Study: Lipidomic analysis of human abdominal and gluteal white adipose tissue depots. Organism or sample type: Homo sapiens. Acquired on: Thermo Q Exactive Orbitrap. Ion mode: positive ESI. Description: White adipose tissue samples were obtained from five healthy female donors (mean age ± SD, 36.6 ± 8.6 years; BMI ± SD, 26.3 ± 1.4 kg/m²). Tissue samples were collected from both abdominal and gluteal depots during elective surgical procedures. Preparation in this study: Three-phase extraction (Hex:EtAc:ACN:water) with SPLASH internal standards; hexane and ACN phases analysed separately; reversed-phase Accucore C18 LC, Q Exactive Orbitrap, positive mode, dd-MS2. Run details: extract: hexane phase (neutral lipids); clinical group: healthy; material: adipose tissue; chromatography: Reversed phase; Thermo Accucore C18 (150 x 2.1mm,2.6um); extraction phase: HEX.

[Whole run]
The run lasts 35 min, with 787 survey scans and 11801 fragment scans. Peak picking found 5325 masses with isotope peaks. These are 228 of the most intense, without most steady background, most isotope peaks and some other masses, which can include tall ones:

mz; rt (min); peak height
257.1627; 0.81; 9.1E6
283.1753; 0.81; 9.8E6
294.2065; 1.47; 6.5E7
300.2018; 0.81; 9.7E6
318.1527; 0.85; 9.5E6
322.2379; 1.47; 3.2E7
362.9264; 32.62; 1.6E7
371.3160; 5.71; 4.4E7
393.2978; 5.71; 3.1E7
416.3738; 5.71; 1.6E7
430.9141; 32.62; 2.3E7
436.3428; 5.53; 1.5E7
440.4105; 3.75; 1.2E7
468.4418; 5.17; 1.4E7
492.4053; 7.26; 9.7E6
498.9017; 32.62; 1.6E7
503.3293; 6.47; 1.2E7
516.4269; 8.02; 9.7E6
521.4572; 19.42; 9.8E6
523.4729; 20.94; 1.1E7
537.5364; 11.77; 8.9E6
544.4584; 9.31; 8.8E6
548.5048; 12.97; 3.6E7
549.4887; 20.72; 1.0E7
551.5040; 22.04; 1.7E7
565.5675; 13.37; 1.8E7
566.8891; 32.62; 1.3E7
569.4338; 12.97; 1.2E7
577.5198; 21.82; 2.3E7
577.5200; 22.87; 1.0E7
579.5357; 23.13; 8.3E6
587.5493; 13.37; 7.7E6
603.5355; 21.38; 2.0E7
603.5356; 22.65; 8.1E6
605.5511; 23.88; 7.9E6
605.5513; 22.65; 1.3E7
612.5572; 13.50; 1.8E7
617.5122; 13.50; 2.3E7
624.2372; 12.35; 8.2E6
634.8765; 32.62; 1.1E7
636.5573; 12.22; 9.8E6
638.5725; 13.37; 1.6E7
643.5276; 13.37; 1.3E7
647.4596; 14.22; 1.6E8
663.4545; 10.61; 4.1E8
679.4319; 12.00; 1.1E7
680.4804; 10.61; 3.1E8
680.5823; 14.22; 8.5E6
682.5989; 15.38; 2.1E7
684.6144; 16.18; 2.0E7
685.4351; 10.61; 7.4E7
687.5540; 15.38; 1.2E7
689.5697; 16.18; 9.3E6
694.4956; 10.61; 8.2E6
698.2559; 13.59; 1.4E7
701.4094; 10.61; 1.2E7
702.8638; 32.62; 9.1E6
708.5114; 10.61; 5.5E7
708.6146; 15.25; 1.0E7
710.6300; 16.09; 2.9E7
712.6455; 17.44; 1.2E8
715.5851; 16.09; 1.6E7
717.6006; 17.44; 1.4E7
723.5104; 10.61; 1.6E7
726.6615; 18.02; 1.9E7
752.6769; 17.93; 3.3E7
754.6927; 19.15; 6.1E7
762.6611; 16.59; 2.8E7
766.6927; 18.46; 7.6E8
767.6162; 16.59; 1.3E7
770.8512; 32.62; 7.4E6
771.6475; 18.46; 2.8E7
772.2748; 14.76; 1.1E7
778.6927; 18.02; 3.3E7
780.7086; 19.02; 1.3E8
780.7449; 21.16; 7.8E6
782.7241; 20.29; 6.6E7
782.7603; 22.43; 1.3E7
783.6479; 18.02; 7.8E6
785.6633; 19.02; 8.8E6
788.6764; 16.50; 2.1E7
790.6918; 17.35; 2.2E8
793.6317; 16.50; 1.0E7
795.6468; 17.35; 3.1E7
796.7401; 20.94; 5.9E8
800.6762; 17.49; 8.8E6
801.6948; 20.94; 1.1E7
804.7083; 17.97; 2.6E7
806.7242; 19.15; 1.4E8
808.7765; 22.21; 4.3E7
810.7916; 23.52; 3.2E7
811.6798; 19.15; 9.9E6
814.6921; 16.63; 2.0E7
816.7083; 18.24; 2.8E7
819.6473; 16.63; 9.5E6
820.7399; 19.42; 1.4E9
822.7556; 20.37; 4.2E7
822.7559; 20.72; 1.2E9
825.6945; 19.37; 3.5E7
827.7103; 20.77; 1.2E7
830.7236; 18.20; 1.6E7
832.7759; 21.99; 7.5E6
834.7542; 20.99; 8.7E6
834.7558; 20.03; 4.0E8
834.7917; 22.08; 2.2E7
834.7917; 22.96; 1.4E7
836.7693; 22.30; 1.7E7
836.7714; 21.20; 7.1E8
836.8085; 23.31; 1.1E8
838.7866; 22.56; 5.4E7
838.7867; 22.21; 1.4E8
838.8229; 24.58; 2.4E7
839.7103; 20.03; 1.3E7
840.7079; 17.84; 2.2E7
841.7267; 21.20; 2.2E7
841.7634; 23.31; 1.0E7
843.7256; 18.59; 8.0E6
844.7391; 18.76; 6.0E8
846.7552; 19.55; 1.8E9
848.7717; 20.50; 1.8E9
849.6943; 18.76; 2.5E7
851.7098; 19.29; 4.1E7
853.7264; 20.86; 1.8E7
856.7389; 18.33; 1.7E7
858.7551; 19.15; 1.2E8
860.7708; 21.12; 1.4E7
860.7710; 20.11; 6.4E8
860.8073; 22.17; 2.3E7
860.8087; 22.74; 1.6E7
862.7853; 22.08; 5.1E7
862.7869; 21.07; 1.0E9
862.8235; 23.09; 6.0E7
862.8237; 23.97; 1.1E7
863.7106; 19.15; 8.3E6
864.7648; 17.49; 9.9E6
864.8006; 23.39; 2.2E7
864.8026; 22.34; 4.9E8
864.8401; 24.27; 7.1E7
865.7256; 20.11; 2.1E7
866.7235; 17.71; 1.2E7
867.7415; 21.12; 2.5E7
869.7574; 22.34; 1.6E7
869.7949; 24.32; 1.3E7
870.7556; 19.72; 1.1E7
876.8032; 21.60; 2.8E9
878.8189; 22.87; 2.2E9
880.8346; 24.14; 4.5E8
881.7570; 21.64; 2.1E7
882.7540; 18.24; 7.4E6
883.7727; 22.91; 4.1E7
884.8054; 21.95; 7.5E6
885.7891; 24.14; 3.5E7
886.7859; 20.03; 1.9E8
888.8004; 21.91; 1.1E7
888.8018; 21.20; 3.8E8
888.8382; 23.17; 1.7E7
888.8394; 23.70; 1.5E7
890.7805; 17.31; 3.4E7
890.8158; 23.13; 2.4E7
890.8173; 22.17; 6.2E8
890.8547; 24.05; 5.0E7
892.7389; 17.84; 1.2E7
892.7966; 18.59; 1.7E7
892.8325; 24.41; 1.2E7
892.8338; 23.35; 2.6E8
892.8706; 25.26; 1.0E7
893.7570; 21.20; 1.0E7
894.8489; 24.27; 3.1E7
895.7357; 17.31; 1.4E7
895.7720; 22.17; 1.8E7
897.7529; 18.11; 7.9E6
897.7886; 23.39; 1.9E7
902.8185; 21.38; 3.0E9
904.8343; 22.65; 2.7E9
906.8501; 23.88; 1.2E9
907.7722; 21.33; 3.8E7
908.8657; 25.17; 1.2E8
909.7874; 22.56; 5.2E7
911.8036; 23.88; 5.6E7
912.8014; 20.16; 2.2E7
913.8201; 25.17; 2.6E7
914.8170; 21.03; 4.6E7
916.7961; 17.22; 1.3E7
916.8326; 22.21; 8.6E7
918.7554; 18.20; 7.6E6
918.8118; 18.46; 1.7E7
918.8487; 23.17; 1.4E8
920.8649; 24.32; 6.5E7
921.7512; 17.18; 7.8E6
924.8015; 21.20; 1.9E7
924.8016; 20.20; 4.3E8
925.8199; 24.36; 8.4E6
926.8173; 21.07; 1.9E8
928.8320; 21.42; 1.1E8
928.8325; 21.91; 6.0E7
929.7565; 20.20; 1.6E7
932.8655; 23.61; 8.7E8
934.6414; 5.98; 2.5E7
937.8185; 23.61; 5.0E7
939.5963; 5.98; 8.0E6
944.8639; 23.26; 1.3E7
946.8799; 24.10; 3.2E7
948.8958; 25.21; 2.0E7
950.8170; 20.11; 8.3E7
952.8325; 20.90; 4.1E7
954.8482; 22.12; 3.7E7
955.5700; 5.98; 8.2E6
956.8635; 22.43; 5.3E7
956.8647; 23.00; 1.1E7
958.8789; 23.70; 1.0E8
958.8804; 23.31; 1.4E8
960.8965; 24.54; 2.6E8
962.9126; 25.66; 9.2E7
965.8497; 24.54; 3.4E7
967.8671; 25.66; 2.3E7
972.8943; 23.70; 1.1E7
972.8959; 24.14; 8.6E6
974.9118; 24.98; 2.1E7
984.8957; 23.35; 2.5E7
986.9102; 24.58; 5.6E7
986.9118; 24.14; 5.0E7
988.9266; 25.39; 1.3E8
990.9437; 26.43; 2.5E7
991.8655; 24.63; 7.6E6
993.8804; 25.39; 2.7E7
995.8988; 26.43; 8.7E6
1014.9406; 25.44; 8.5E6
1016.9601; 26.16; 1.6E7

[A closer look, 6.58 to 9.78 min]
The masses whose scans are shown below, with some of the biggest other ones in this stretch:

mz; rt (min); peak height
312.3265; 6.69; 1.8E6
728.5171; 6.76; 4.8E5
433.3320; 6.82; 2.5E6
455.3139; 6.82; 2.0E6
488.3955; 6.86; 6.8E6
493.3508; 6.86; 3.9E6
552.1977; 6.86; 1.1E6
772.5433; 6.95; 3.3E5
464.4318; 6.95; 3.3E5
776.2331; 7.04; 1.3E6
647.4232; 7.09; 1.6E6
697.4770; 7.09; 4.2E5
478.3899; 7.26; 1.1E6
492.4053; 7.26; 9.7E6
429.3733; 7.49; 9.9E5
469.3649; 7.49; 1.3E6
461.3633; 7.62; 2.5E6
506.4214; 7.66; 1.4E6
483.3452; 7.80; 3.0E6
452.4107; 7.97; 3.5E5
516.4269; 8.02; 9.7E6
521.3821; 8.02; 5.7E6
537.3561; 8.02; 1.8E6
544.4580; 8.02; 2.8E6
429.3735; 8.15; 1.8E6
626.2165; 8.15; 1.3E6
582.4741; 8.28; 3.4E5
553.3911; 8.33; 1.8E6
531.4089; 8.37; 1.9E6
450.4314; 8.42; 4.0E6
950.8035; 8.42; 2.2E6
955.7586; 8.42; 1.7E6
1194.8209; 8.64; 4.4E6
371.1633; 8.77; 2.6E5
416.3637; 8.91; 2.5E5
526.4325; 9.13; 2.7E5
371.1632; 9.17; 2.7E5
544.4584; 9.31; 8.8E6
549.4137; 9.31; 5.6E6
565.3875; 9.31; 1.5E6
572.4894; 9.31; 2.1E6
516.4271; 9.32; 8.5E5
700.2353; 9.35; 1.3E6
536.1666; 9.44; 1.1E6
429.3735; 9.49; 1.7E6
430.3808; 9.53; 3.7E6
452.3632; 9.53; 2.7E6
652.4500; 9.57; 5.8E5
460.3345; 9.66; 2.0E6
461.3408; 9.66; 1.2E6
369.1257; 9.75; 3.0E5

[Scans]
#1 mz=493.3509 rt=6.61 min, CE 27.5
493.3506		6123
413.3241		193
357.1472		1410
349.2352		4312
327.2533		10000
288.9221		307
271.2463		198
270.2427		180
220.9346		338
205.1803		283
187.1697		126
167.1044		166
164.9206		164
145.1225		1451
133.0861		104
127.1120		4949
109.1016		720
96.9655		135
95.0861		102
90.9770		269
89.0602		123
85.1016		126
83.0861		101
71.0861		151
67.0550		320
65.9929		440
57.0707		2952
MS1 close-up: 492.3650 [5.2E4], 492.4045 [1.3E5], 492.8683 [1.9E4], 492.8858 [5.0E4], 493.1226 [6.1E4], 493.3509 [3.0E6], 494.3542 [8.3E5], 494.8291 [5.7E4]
Tentative composition C27H50NaO6+.
Peak formulas, by exact mass:
  57.0707 C4H9+
  109.1016 C8H13+
  127.1120 C8H15O+
  145.1225 C8H17O2+
  327.2533 C17H36NaO4+ (loss of C10H14O2)
  493.3506 precursor

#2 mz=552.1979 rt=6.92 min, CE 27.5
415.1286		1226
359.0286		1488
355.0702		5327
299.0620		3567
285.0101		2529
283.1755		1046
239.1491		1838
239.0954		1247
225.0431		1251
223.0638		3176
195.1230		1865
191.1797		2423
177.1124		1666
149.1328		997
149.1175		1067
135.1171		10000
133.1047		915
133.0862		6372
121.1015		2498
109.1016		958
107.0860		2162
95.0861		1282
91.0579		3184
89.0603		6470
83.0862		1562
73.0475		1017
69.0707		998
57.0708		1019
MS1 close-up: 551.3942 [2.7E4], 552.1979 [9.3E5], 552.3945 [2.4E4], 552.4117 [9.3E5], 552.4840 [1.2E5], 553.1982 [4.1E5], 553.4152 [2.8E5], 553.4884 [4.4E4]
By mass alone: 149.1328 C11H17+, 149.1175 C7H17O3+, 133.0862 C6H13O3+, 109.1016 C8H13+, 107.0860 C8H11+, 95.0861 C7H11+, 89.0603 C4H9O2+, 83.0862 C6H11+, 69.0707 C5H9+. Commonly read as 133.0862 (polyethylene glycol unit), 89.0603 (polyethylene glycol unit), though other structures fit. The spectrum may be mixed.

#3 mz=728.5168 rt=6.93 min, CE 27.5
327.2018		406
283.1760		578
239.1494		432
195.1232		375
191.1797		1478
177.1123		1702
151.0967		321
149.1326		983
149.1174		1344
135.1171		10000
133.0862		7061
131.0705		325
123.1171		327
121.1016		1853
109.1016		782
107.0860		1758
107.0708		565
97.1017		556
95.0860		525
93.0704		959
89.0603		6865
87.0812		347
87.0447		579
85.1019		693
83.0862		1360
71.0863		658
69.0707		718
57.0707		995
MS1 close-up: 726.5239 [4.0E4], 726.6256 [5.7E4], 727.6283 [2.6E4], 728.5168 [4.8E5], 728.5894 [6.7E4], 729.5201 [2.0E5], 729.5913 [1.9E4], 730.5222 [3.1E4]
Tentative composition C36H74NO13+. This spectrum alone may not be enough to confirm it.
Peak formulas, by exact mass:
  57.0707 C4H9+
  69.0707 C5H9+
  71.0863 C5H11+
  83.0862 C6H11+
  85.1019 C6H13+
  87.0447 C4H7O2+
  89.0603 C4H9O2+
  93.0704 C7H9+
  95.0860 C7H11+
  97.1017 C7H13+
  107.0708 C4H11O3+
  107.0860 C8H11+
  109.1016 C8H13+
  133.0862 C6H13O3+
  149.1174 C7H17O3+
  149.1326 C11H17+
  177.1123 C8H17O4+
  191.1797 C14H23+
  239.1494 C10H23O6+
  283.1760 C12H27O7+
  327.2018 C14H31O8+
Structure candidates for C36H70O13 [M+NH4]+, most likely first:
  CCCCCCCCCC(=O)OCCOCCOCCOCCOCCOCCOCCOCCOCCOCCOC(=O)CCCCC 12%
  CCCCC(CC)C(=O)OCCOCCOCCOCCOCCOCCOCCOCCOCCOCCOC(=O)C(CC)CCCC 8%
  CCCCCCCC(=O)OCCOCCOCCOCCOCCOCCOCCOCCOCCOCCOC(=O)C(CC)CCCC 4%
  other 76%

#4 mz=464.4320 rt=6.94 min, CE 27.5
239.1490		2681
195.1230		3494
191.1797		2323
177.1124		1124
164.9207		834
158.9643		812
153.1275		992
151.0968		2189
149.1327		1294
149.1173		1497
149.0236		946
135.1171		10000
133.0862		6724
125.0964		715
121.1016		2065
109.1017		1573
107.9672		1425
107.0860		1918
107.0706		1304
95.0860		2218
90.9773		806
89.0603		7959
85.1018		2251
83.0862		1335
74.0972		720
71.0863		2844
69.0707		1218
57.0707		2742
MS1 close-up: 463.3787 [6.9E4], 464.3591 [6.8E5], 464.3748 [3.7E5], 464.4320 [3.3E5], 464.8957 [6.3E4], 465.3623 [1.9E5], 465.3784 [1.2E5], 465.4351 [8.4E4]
By mass alone: 149.1327 C11H17+, 133.0862 C6H13O3+, 125.0964 C8H13O+, 109.1017 C8H13+, 107.0860 C8H11+, 107.0706 C4H11O3+, 95.0860 C7H11+, 89.0603 C4H9O2+, 85.1018 C6H13+, 83.0862 C6H11+, 74.0972 C4H12N+, 71.0863 C5H11+, 69.0707 C5H9+, 57.0707 C4H9+. Commonly read as 133.0862 (polyethylene glycol unit), 89.0603 (polyethylene glycol unit), though other structures fit. The spectrum may be mixed.

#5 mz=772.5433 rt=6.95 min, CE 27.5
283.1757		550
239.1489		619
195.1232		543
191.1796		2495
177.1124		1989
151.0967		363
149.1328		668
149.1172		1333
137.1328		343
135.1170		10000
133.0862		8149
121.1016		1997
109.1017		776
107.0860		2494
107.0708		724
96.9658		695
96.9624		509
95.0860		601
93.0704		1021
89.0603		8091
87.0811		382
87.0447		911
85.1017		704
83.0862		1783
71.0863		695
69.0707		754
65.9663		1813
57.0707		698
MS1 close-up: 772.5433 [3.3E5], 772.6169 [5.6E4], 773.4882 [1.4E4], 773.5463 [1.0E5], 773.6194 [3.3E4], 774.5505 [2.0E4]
Tentative composition C38H78NO14+. This spectrum alone may not be enough to confirm it.
Peak formulas, by exact mass:
  57.0707 C4H9+
  69.0707 C5H9+
  71.0863 C5H11+
  83.0862 C6H11+
  85.1017 C6H13+
  87.0447 C4H7O2+
  89.0603 C4H9O2+
  93.0704 C7H9+
  95.0860 C7H11+
  107.0708 C4H11O3+
  107.0860 C8H11+
  109.1017 C8H13+
  133.0862 C6H13O3+
  149.1172 C7H17O3+
  149.1328 C11H17+
  177.1124 C8H17O4+
  191.1796 C14H23+
  195.1232 C8H19O5+
  283.1757 C12H27O7+

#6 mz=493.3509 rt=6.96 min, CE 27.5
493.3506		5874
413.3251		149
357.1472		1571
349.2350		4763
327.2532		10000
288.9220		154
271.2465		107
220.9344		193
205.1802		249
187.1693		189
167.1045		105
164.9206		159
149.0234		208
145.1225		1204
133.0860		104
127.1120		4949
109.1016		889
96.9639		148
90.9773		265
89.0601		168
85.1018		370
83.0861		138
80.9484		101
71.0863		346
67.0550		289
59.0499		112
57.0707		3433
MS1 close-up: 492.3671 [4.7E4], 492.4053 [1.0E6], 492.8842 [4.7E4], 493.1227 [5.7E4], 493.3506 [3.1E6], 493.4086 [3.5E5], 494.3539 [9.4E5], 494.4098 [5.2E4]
Tentative composition C27H50NaO6+.
Peak formulas, by exact mass:
  57.0707 C4H9+
  109.1016 C8H13+
  127.1120 C8H15O+
  145.1225 C8H17O2+
  327.2532 C17H36NaO4+ (loss of C10H14O2)
  493.3506 precursor

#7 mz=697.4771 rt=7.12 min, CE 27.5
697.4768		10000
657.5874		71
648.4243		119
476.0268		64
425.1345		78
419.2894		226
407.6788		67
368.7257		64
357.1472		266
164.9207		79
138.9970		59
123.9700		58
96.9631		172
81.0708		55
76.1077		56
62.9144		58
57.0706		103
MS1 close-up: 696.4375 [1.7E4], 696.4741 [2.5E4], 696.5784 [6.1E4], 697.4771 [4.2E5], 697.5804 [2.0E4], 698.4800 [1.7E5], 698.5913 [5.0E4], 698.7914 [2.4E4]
By mass alone: 81.0708 C6H9+, 57.0706 C4H9+.

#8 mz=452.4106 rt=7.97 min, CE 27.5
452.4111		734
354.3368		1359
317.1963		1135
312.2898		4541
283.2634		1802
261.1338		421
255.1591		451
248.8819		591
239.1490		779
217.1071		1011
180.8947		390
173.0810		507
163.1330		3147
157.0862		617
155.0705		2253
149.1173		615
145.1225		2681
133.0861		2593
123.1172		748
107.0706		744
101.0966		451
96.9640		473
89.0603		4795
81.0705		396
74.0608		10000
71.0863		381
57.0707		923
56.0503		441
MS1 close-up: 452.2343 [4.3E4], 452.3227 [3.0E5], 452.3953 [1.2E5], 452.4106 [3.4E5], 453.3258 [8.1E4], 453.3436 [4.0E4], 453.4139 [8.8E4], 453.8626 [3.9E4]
By mass alone: 163.1330 C8H19O3+, 133.0861 C6H13O3+, 107.0706 C4H11O3+, 89.0603 C4H9O2+, 74.0608 C3H8NO+, 57.0707 C4H9+. Commonly read as 133.0861 (polyethylene glycol unit), 89.0603 (polyethylene glycol unit), though other structures fit. The spectrum may be mixed.

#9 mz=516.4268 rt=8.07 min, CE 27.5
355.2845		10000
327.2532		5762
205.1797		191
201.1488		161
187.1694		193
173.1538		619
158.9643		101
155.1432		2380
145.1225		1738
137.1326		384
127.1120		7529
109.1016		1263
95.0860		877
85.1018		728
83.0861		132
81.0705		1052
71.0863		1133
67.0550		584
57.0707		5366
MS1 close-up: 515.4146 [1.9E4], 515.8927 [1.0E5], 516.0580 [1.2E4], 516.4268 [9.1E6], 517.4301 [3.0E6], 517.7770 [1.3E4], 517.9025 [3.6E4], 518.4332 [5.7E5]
Ion formula C29H58NO6+; adduct and structure open. Class: Glycerolipids.
Peak formulas, by exact mass:
  57.0707 C4H9+
  67.0550 C5H7+
  71.0863 C5H11+
  81.0705 C6H9+
  85.1018 C6H13+
  95.0860 C7H11+
  109.1016 C8H13+
  127.1120 C8H15O+
  145.1225 C8H17O2+
  155.1432 C10H19O+
  173.1538 C10H21O2+

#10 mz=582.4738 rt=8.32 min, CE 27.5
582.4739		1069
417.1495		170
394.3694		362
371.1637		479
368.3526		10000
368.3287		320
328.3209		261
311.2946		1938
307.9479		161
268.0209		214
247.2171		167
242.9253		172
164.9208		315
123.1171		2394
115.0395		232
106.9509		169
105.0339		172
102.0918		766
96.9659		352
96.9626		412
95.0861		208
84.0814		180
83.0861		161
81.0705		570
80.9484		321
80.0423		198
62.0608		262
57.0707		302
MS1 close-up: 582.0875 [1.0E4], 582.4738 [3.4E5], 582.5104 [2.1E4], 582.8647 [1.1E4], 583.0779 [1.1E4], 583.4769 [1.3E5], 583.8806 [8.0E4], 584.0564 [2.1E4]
Ion formula C34H64NO6+; adduct and structure open.

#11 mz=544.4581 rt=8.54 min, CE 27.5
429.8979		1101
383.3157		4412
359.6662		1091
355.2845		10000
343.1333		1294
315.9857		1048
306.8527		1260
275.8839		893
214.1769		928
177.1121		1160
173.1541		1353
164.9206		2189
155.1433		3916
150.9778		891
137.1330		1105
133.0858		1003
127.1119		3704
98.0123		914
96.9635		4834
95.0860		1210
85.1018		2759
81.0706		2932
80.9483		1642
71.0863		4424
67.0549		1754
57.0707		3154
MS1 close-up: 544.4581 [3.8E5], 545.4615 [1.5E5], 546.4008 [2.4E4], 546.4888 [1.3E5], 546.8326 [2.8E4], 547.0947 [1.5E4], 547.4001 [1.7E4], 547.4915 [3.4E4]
Ion formula C31H62NO6+; adduct and structure open.

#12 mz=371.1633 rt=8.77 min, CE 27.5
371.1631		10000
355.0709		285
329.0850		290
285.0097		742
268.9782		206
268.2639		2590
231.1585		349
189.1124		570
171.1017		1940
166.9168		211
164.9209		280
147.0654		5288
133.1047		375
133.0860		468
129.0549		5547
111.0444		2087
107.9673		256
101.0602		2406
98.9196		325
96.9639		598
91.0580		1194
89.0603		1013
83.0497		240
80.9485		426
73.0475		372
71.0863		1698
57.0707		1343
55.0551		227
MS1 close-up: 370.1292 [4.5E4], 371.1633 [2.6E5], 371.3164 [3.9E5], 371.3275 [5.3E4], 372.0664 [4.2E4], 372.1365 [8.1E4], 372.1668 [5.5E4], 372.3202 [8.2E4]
By mass alone: 129.0549 C6H9O3+, 111.0444 C6H7O2+, 101.0602 C5H9O2+, 89.0603 C4H9O2+, 71.0863 C5H11+, 57.0707 C4H9+. Commonly read as 89.0603 (polyethylene glycol unit), though other structures fit. The spectrum may be mixed.

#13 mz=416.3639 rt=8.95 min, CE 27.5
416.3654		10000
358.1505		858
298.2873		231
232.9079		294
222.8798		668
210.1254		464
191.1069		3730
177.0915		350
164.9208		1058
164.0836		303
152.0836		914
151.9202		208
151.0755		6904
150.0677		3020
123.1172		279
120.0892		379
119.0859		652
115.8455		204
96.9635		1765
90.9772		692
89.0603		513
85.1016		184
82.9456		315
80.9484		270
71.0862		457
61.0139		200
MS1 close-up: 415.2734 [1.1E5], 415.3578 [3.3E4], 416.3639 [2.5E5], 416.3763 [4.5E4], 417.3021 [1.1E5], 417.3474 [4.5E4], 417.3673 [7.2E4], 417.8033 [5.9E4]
By mass alone: 119.0859 C9H11+, 89.0603 C4H9O2+, 71.0862 C5H11+.

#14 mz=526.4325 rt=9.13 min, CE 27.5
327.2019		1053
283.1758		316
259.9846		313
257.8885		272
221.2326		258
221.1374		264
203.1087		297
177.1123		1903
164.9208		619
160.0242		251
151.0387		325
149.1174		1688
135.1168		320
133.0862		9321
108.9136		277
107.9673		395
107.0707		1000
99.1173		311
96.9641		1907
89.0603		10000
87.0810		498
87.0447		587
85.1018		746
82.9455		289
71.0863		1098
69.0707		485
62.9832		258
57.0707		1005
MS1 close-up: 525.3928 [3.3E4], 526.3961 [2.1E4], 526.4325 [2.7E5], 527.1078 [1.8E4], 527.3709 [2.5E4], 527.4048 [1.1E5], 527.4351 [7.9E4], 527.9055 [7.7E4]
C27H60NO8+; most likely C27H56O8 as [M+NH4]+. No structure assigned. Class: Organooxygen compounds.
Peak formulas, by exact mass:
  57.0707 C4H9+
  69.0707 C5H9+
  71.0863 C5H11+
  85.1018 C6H13+
  87.0447 C4H7O2+
  87.0810 C5H11O+
  107.0707 C4H11O3+
  149.1174 C7H17O3+
  327.2019 C14H31O8+ (loss of C13H29N)
Structure candidates for C27H56O8 [M+NH4]+, most likely first:
  CCCCCCCCCCCCCOCCOCCOCCOCCOCCOCCOCCO 13%
  CC(C)CCCCCCCCCCOCCOCCOCCOCCOCCOCCOCCO 7%
  CCCCCCCCCCCC(C)OCCOCCOCCOCCOCCOCCOCCO (in silico) 4%
  other 76%

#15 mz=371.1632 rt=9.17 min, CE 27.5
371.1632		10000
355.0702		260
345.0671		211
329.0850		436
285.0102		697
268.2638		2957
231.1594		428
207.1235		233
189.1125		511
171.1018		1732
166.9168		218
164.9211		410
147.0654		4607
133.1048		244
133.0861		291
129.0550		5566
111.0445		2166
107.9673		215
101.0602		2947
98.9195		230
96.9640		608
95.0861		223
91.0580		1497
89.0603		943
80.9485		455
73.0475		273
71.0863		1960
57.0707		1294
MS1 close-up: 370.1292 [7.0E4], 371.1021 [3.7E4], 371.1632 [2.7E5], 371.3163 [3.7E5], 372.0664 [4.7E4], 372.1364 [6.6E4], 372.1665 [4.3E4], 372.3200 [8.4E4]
By mass alone: 129.0550 C6H9O3+, 111.0445 C6H7O2+, 101.0602 C5H9O2+, 89.0603 C4H9O2+, 71.0863 C5H11+, 57.0707 C4H9+. Commonly read as 89.0603 (polyethylene glycol unit), though other structures fit. The spectrum may be mixed.

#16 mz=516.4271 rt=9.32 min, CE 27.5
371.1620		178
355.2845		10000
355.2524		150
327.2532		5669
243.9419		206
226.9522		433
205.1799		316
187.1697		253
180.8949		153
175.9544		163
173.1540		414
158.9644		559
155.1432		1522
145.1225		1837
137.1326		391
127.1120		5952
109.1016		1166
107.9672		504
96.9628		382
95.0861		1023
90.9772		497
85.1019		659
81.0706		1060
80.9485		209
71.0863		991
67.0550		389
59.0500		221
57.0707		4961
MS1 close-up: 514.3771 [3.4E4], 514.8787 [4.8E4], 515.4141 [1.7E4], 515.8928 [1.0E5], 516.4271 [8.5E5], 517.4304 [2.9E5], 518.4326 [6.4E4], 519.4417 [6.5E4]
Ion formula C29H58NO6+; adduct and structure open. Class: Glycerolipids.
Peak formulas, by exact mass:
  57.0707 C4H9+
  71.0863 C5H11+
  81.0706 C6H9+
  85.1019 C6H13+
  95.0861 C7H11+
  109.1016 C8H13+
  127.1120 C8H15O+
  145.1225 C8H17O2+
  155.1432 C10H19O+
  173.1540 C10H21O2+

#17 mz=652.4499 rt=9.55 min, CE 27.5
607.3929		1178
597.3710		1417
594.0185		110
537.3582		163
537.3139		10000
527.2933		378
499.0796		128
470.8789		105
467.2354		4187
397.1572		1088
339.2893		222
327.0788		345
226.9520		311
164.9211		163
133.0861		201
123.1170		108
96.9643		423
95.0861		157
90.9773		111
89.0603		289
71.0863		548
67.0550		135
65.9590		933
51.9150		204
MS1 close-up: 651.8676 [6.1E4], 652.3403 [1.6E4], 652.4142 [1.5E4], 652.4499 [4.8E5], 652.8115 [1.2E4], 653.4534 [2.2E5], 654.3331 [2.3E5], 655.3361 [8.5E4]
Precursor loses C2H7N to 607.3929. By mass alone: 71.0863 C5H11+.

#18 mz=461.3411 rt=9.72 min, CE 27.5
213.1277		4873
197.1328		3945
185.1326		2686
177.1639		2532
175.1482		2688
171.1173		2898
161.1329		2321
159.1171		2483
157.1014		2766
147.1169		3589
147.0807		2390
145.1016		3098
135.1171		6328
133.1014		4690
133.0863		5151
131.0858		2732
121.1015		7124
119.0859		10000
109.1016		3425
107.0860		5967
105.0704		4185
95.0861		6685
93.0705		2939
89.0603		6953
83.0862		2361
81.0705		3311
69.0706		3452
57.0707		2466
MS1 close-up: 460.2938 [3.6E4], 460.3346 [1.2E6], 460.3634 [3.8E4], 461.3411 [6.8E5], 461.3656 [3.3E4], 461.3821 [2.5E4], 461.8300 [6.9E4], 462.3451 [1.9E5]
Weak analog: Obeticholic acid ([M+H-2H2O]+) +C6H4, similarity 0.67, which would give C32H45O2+. By mass alone: 171.1173 C13H15+, 161.1329 C12H17+, 159.1171 C12H15+, 157.1014 C12H13+, 145.1016 C11H13+, 133.1014 C10H13+, 133.0863 C6H13O3+, 131.0858 C10H11+, 119.0859 C9H11+, 109.1016 C8H13+, 107.0860 C8H11+, 105.0704 C8H9+, 95.0861 C7H11+, 93.0705 C7H9+, 89.0603 C4H9O2+, 83.0862 C6H11+, 81.0705 C6H9+, 69.0706 C5H9+, 57.0707 C4H9+. Commonly read as 133.0863 (polyethylene glycol unit), 89.0603 (polyethylene glycol unit), though other structures fit.

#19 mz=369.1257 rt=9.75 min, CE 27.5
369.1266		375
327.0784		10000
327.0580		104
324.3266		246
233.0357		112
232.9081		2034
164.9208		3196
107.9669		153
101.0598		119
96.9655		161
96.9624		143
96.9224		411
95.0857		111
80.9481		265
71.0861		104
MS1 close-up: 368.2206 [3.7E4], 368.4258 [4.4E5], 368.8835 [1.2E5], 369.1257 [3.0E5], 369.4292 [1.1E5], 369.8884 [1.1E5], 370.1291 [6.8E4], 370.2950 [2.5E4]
C21H22O4P+; most likely C21H21O4P as [M+H]+. No structure assigned.

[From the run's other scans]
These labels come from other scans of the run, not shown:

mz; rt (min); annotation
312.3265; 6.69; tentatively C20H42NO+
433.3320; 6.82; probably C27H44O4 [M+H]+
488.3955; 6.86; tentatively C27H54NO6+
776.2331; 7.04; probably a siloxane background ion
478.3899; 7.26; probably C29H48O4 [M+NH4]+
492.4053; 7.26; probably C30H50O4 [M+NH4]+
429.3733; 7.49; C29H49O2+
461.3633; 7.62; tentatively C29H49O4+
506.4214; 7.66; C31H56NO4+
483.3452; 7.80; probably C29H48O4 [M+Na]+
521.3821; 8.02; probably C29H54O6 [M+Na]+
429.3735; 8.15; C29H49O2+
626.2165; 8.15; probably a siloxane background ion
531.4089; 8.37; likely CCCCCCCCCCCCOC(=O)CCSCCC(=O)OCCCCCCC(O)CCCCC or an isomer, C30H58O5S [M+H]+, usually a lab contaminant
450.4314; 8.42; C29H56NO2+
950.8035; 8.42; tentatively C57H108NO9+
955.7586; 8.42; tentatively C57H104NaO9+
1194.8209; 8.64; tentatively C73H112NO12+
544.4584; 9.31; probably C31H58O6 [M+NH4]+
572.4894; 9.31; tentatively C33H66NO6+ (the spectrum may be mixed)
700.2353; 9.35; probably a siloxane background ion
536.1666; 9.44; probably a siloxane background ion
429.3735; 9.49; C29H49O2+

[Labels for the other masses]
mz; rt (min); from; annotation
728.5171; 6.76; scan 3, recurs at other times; tentatively C36H74NO13+ (perhaps background, or a peak's tail)
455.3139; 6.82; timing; probably [M+Na]+ of the molecule that gives 433.3320 (C27H44O4)
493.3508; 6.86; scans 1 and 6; tentatively C27H50NaO6+
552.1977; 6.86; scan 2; unknown
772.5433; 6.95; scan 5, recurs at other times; tentatively C38H78NO14+ (perhaps background, or a peak's tail)
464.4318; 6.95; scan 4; unknown
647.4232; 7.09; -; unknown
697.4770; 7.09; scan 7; unknown
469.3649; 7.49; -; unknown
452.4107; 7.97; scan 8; unknown
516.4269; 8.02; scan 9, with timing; probably [M+NH4]+ of the molecule that gives 521.3821 (C29H54O6)
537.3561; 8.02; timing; probably [M+K]+ of the molecule that gives 521.3821 (C29H54O6)
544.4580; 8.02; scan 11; probably C31H62NO6+
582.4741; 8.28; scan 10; probably C34H64NO6+
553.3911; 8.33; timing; probably [M+Na]+ of the molecule that gives 531.4089 (likely CCCCCCCCCCCCOC(=O)CCSCCC(=O)OCCCCCCC(O)CCCCC or an isomer), usually a lab contaminant
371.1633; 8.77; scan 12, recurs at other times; unknown (perhaps background, or a peak's tail)
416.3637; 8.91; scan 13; unknown
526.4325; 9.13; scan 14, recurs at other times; probably C27H56O8 [M+NH4]+ (perhaps background, or a peak's tail)
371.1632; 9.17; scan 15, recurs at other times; unknown (perhaps background, or a peak's tail)
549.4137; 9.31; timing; probably [M+Na]+ of the molecule that gives 544.4584 (C31H58O6)
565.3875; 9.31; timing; probably [M+K]+ of the molecule that gives 544.4584 (C31H58O6)
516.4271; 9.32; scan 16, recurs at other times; C29H58NO6+ (perhaps background, or a peak's tail)
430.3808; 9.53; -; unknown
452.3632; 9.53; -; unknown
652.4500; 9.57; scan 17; unknown
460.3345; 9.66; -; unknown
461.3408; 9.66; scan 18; unknown
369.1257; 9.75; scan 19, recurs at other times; probably C21H21O4P [M+H]+ (perhaps background, or a peak's tail)

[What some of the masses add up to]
- At 6.82 min, 2 masses probably come from one molecule, C27H44O4: 433.3320 [M+H]+ and 455.3139 [M+Na]+.
- At 8.02 min, 3 masses probably come from one molecule, C29H54O6: 521.3821 [M+Na]+, 516.4269 [M+NH4]+ and 537.3561 [M+K]+.
- At 8.37 min, 2 masses probably come from one molecule, likely CCCCCCCCCCCCOC(=O)CCSCCC(=O)OCCCCCCC(O)CCCCC or an isomer (C30H58O5S), usually a lab contaminant: 531.4089 [M+H]+ and 553.3911 [M+Na]+.
- At 9.31 min, 3 masses probably come from one molecule, C31H58O6: 544.4584 [M+NH4]+, 549.4137 [M+Na]+ and 565.3875 [M+K]+.